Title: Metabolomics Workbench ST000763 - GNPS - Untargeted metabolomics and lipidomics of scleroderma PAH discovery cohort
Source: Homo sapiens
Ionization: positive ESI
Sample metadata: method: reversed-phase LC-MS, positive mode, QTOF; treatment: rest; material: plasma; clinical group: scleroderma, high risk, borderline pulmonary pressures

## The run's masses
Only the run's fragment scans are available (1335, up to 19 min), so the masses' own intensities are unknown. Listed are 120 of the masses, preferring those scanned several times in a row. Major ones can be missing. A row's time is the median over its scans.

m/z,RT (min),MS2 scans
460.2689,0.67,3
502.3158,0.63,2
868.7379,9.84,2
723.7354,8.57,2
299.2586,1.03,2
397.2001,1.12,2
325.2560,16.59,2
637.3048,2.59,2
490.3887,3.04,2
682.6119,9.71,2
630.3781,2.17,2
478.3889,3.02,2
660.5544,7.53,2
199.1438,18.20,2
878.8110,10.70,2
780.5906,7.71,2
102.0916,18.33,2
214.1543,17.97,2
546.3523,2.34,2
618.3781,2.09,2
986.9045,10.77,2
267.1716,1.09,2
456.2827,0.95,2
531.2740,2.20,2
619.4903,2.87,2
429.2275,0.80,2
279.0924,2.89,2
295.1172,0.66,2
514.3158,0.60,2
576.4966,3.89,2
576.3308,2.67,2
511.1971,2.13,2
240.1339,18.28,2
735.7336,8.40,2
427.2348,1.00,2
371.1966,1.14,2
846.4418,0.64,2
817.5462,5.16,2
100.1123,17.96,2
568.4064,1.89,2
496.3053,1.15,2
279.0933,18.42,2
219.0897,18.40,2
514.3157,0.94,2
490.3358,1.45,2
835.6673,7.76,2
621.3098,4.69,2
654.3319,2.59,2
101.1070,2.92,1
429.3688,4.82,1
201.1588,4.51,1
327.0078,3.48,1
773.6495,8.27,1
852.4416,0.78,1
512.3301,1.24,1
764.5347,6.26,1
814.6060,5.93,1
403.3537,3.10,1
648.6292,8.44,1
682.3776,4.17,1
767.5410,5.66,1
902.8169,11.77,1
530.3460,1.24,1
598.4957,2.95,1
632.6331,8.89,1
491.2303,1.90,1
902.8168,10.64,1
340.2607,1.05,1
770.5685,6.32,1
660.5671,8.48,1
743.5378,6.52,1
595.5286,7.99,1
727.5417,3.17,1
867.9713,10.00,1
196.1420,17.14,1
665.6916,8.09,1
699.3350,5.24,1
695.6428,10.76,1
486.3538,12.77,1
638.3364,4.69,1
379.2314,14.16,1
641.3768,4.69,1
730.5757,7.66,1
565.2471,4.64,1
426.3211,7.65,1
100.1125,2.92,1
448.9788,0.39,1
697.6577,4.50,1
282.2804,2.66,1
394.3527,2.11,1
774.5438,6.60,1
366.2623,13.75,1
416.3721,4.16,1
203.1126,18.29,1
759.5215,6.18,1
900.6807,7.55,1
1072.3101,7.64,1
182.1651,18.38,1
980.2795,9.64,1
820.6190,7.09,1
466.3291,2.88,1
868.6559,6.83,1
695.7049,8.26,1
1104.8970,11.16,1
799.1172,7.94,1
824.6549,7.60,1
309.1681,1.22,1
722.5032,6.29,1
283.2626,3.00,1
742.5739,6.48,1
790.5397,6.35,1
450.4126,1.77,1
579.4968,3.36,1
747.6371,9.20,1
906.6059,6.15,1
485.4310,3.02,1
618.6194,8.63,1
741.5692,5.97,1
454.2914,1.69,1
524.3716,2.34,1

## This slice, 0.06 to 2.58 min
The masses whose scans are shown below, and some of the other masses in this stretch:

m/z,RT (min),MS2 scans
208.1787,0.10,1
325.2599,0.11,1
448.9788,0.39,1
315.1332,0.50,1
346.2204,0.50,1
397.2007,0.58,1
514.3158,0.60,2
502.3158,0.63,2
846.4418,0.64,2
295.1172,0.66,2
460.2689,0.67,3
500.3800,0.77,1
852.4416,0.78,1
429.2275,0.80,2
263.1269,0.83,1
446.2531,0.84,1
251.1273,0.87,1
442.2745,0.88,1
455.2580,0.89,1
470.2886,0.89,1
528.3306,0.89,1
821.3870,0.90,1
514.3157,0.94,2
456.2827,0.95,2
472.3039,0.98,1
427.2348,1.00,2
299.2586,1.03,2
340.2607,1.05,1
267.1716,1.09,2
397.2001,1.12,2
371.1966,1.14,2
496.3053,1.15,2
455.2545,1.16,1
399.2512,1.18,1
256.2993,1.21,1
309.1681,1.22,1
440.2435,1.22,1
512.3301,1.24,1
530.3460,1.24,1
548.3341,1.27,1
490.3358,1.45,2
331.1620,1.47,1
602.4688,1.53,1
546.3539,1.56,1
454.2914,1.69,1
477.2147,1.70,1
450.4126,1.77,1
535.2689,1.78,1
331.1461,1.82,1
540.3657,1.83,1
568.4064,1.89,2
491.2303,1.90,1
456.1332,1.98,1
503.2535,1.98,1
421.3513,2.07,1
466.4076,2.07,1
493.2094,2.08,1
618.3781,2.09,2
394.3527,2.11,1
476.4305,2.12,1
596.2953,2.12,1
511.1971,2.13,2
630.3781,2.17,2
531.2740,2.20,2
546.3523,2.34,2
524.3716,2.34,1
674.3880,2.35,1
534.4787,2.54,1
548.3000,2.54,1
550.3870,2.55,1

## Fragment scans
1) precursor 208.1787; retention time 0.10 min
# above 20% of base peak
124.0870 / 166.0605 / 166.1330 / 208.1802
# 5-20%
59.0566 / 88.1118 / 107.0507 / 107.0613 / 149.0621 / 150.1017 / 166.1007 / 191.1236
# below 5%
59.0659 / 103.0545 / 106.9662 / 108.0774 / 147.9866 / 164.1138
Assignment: Precursor loses C3H6 to 166.1330. Small ions: 88.1118 C5H14N+. No confident formula. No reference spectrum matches.

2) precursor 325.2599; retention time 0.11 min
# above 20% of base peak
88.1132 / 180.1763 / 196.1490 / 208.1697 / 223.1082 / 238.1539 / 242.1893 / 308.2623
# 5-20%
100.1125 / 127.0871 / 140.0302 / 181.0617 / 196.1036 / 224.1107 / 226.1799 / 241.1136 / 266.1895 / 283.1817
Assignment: Small ions: 100.1125 C6H14N+, 88.1132 C5H14N+. Ranked ion formulas (unconfirmed): C17H33N4O2+ 0.09. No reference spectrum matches.

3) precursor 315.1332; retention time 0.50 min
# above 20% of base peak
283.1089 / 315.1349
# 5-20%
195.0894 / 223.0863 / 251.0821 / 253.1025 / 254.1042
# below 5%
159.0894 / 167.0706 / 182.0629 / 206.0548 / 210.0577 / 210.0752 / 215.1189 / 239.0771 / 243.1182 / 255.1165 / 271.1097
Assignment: Ion C17H19N2O4+, likely [M+H]+ of C17H18N2O4; structure open.
Ranked candidates for C17H18N2O4 [M+H]+: COC(=O)c1cc(Cc2ccc(N)c(C(=O)OC)c2)ccc1N 13%; COC(=O)c1c(C)nc(C)c(C(=O)OC)c1-c1cccc(N)c1 11%; COC(=O)c1c(C)nc(C)c(C(=O)OC)c1-c1ccc(N)cc1 6%; COC(=O)c1c(C(=O)OC)c(-c2cccc(N)c2)n2c1CCC2 4%; something else 66%
Annotated peaks: 315.1349 C17H19N2O4+ (precursor); 283.1089 C16H15N2O3+ (loss of CH4O); 271.1097 C15H15N2O3+ (loss of C2H4O); 254.1042 C15H14N2O2+•; 251.0821 C15H11N2O2+; 223.0863 C14H11N2O+ (loss of C3H8O3); 215.1189 C13H15N2O+ (loss of C4H4O3); 210.0752 C10H12NO4+ (loss of C7H7N); 195.0894 C10H13NO3+•; 167.0706 C9H11O3+ (loss of C8H8N2O)

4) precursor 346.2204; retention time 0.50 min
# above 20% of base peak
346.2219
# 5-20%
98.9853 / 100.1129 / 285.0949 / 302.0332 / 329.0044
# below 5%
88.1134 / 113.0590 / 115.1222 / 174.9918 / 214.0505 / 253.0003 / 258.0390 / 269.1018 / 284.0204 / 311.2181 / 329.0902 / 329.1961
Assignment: Precursor loses NH3 to 329.1961. Small ions: 115.1222 C6H15N2+, 100.1129 C6H14N+. No confident formula. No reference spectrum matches.

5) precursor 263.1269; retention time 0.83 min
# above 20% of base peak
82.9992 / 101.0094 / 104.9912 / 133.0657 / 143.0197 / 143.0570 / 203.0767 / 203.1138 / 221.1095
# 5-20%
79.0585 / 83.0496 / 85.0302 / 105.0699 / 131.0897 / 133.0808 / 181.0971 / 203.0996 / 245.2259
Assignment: Small ions: 105.0699 C8H9+. No confident formula. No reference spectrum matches.

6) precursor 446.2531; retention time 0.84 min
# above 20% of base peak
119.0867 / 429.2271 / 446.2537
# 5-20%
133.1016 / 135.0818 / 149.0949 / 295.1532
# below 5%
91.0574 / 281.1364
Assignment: Tentative composition C25H36NO6+. This ion alone may not settle the call.
Annotated peaks: 446.2537 C25H36NO6+ (precursor); 429.2271 C25H33O6+ (loss of NH3); 295.1532 C16H23O5+ (loss of C9H13NO); 135.0818 C9H11O+; 133.1016 C10H13+; 119.0867 C9H11+

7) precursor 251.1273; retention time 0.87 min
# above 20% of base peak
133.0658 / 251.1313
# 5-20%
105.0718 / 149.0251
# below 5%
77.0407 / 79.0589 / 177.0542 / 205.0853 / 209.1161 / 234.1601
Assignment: Ion C14H19O4+, likely [M+H]+ of C14H18O4; structure open. This scan alone may not settle the call.
Ranked candidates for C14H18O4 [M+H]+: 2-methylpropanoyloxymethyl 4-ethylbenzoate, CCc1ccc(C(=O)OCOC(=O)C(C)C)cc1 11%; something else 89%
Annotated peaks: 251.1313 C14H19O4+ (precursor); 177.0542 C10H9O3+ (loss of C4H10O); 133.0658 C9H9O+ (loss of C5H10O3)

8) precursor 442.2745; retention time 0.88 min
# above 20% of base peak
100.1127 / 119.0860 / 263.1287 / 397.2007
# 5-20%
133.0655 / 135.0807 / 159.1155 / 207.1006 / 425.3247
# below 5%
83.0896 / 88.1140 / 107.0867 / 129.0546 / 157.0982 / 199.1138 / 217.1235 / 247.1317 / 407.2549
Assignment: Small ions: 119.0860 C9H11+, 100.1127 C6H14N+. No confident formula. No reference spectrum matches.

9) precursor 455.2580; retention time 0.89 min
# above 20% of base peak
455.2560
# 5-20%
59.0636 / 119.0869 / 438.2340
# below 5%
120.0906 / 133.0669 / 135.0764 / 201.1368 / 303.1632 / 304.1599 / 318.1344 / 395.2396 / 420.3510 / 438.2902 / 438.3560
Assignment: Precursor loses NH3 to 438.2340. Small ions: 119.0869 C9H11+. No confident formula. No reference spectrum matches.

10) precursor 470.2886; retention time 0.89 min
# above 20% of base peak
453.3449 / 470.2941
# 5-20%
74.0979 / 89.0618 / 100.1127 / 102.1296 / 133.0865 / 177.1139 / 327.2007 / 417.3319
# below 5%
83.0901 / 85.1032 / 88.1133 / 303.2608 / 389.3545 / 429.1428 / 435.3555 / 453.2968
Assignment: Small ions: 100.1127 C6H14N+, 88.1133 C5H14N+. No confident formula. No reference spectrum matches.

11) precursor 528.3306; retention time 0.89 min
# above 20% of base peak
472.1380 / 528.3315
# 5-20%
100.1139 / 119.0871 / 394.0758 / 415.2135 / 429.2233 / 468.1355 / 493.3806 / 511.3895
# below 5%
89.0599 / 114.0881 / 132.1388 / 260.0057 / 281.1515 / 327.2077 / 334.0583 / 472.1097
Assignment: Small ions: 132.1388 C7H18NO+, 89.0599 C4H9O2+. No confident formula. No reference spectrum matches.

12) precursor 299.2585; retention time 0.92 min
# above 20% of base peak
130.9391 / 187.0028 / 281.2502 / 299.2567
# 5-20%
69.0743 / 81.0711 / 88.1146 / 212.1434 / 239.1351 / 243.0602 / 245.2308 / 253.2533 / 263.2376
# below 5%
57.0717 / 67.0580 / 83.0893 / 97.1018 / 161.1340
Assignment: Composition C18H35O3+; not identified further. This scan alone may not settle the call.

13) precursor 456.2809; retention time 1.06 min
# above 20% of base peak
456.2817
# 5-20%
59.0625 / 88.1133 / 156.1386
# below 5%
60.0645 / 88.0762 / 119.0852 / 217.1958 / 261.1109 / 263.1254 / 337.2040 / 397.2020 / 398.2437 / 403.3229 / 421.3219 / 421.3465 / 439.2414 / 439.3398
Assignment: Small ions: 119.0852 C9H11+, 88.1133 C5H14N+, 88.0762 C4H10NO+. No confident formula. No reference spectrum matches.

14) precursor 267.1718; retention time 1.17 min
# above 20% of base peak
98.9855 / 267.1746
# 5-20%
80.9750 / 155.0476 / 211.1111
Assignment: Composition C12H28O4P+; not identified further. Class: Organic phosphoric acids and derivatives. Possibly formed in the source.
Annotated peaks: 267.1746 C12H28O4P+ (precursor); 211.1111 C8H20O4P+ (loss of C4H8); 155.0476 C4H12O4P+ (loss of C8H16); 98.9855 H4O4P+ (loss of C12H24)

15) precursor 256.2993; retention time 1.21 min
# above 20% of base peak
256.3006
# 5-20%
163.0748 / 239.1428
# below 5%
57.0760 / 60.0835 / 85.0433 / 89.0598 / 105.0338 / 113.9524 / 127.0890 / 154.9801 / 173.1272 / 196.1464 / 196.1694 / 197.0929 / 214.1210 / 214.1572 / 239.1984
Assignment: Composition C17H38N+; not identified further. This scan alone may not settle the call.

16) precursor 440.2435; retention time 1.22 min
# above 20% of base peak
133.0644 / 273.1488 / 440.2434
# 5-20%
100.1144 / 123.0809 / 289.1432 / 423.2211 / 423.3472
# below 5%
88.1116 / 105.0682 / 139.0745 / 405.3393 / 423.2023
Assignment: Ion C26H34NO5+, likely [M+NH4]+ of C26H30O5; structure open.
Annotated peaks: 440.2434 C26H34NO5+ (precursor); 289.1432 C17H21O4+ (loss of C9H13NO); 273.1488 C17H21O3+ (loss of C9H13NO2); 133.0644 C9H9O+; 123.0809 C8H11O+

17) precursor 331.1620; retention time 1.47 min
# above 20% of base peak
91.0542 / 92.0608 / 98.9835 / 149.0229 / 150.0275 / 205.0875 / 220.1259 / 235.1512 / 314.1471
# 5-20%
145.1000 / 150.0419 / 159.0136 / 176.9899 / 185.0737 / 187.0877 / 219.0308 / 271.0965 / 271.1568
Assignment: Small ions: 91.0542 C7H7+. Commonly read as 91.0542 (benzyl or tropylium), though other structures fit. No confident formula. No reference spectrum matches.

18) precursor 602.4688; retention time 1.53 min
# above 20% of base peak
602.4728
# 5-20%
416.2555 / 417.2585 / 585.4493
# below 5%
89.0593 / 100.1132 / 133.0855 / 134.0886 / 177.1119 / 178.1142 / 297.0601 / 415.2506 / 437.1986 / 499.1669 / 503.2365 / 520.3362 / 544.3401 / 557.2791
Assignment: Small ions: 100.1132 C6H14N+, 89.0593 C4H9O2+. No confident formula. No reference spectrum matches.

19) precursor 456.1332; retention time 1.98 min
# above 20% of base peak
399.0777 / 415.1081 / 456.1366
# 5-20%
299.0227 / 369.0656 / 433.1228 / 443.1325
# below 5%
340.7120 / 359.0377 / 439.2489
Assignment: No confident formula. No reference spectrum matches.

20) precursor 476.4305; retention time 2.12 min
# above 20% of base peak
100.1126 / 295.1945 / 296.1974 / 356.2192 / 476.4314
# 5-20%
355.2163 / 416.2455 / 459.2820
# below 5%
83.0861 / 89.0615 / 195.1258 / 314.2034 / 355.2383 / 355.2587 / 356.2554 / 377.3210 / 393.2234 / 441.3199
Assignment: Tentative composition C27H58NO5+. The call may need more than this one scan.

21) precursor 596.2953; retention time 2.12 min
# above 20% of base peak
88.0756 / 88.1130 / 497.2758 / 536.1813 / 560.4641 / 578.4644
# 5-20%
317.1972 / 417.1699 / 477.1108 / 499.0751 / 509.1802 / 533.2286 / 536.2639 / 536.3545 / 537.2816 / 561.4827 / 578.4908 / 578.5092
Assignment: Small ions: 88.1130 C5H14N+, 88.0756 C4H10NO+. No confident formula. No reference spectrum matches.

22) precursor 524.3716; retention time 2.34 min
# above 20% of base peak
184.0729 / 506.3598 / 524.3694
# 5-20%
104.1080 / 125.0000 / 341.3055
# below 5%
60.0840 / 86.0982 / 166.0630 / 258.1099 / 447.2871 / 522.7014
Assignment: Level 3: LPC 18:0 | C26H54NO7P | [M+H]+.
Annotated peaks: 524.3694 C26H55NO7P+ (precursor); 506.3598 C26H53NO6P+ (loss of H2O); 447.2871 C23H44O6P+; 341.3055 C21H41O3+ (loss of C5H14NO4P); 258.1099 C8H21NO6P+; 184.0729 C5H15NO4P+; 166.0630 C5H13NO3P+; 125.0000 C2H6O4P+; 104.1080 C5H14NO+

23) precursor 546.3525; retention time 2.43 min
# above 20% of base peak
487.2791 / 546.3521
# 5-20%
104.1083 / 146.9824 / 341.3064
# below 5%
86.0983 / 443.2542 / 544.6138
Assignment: Comes out with scan 22, and the two masses fit one molecule, C26H54NO7P, as [M+H]+ there and [M+Na]+ here. LPC 18:0, C26H54NO7P, [M+Na]+ (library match). Branching and the place of the chain on the backbone are not determined. Class: lysophosphatidylcholine.
Annotated peaks: 546.3521 C26H54NNaO7P+ (precursor); 487.2791 C23H45NaO7P+ (loss of C3H9N); 443.2542 C21H41NaO6P+ (loss of C5H13NO); 341.3064 C21H41O3+; 146.9824 C2H5NaO4P+; 104.1083 C5H14NO+

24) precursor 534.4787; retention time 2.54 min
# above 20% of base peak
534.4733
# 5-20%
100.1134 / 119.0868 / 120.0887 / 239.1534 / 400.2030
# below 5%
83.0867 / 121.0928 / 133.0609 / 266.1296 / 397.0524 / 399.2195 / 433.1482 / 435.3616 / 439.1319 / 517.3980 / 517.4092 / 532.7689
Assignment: Small ions: 119.0868 C9H11+, 83.0867 C6H11+. No confident formula. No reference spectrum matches.

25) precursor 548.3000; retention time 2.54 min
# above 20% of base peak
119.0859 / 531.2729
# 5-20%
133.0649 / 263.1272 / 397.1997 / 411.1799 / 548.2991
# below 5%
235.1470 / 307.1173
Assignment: Ion C33H42NO6+, likely [M+NH4]+ of C33H38O6; structure open.
Annotated peaks: 548.2991 C33H42NO6+ (precursor); 531.2729 C33H39O6+ (loss of NH3); 411.1799 C24H27O6+ (loss of C9H15N); 397.1997 C24H29O5+ (loss of C9H13NO); 307.1173 C16H19O6+; 263.1272 C15H19O4+; 133.0649 C9H9O+; 119.0859 C9H11+

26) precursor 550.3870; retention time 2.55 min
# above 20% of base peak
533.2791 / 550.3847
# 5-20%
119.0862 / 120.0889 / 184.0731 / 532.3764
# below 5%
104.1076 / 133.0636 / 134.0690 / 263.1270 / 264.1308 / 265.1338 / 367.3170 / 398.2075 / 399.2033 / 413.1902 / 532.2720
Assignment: Composition C28H57NO7P+; not identified further.

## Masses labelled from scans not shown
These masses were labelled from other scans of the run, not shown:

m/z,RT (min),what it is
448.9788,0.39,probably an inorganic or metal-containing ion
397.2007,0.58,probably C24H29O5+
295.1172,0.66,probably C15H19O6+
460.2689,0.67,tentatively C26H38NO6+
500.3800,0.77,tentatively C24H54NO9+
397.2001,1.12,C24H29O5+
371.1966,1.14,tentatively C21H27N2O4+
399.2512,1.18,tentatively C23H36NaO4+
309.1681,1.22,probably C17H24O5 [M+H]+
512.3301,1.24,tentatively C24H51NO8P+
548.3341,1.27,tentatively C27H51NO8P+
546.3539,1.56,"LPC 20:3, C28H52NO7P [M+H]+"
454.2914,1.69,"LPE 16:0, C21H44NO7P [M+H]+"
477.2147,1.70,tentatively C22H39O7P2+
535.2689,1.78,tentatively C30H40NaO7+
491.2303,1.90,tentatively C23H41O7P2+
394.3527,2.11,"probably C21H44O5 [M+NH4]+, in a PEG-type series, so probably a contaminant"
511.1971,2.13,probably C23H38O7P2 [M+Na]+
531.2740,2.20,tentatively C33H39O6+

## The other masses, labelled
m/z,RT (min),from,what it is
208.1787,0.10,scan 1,unassigned
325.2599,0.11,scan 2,unassigned
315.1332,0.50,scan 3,probably C17H18N2O4 [M+H]+
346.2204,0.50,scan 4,unassigned
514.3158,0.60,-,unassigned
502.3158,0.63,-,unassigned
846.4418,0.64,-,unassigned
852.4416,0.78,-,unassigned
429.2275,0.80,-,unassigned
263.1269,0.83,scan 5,unassigned
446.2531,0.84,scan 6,tentatively C25H36NO6+
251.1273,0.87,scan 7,probably C14H18O4 [M+H]+
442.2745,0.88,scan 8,unassigned
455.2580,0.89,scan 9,unassigned
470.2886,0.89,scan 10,unassigned
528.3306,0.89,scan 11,unassigned
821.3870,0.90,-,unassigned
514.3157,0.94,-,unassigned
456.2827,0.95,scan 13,unassigned
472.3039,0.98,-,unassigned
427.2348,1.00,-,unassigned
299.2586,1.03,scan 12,probably C18H35O3+
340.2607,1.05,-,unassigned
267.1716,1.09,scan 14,C12H28O4P+
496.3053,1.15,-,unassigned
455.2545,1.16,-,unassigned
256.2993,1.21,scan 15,probably C17H38N+
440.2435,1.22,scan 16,probably C26H30O5 [M+NH4]+
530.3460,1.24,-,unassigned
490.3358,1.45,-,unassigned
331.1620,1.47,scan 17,unassigned
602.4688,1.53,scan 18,unassigned
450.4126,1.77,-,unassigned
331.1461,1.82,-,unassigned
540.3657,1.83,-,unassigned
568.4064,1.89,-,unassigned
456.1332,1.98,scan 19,unassigned
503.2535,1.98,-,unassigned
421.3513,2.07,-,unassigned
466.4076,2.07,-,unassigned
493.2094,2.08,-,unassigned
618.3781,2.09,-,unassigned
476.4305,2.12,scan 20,tentatively C27H58NO5+
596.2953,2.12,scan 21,unassigned
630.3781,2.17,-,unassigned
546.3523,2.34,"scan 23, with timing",probably [M+Na]+ of the molecule that gives 524.3716 (LPC 18:0)
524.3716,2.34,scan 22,"LPC 18:0, C26H54NO7P [M+H]+"
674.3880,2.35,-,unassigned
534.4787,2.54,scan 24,unassigned
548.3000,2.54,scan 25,probably C33H38O6 [M+NH4]+
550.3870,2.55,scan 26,probably C28H57NO7P+

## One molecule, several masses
- At 2.34 min, 2 masses probably come from one molecule, LPC 18:0 (C26H54NO7P): 524.3716 [M+H]+ and 546.3523 [M+Na]+.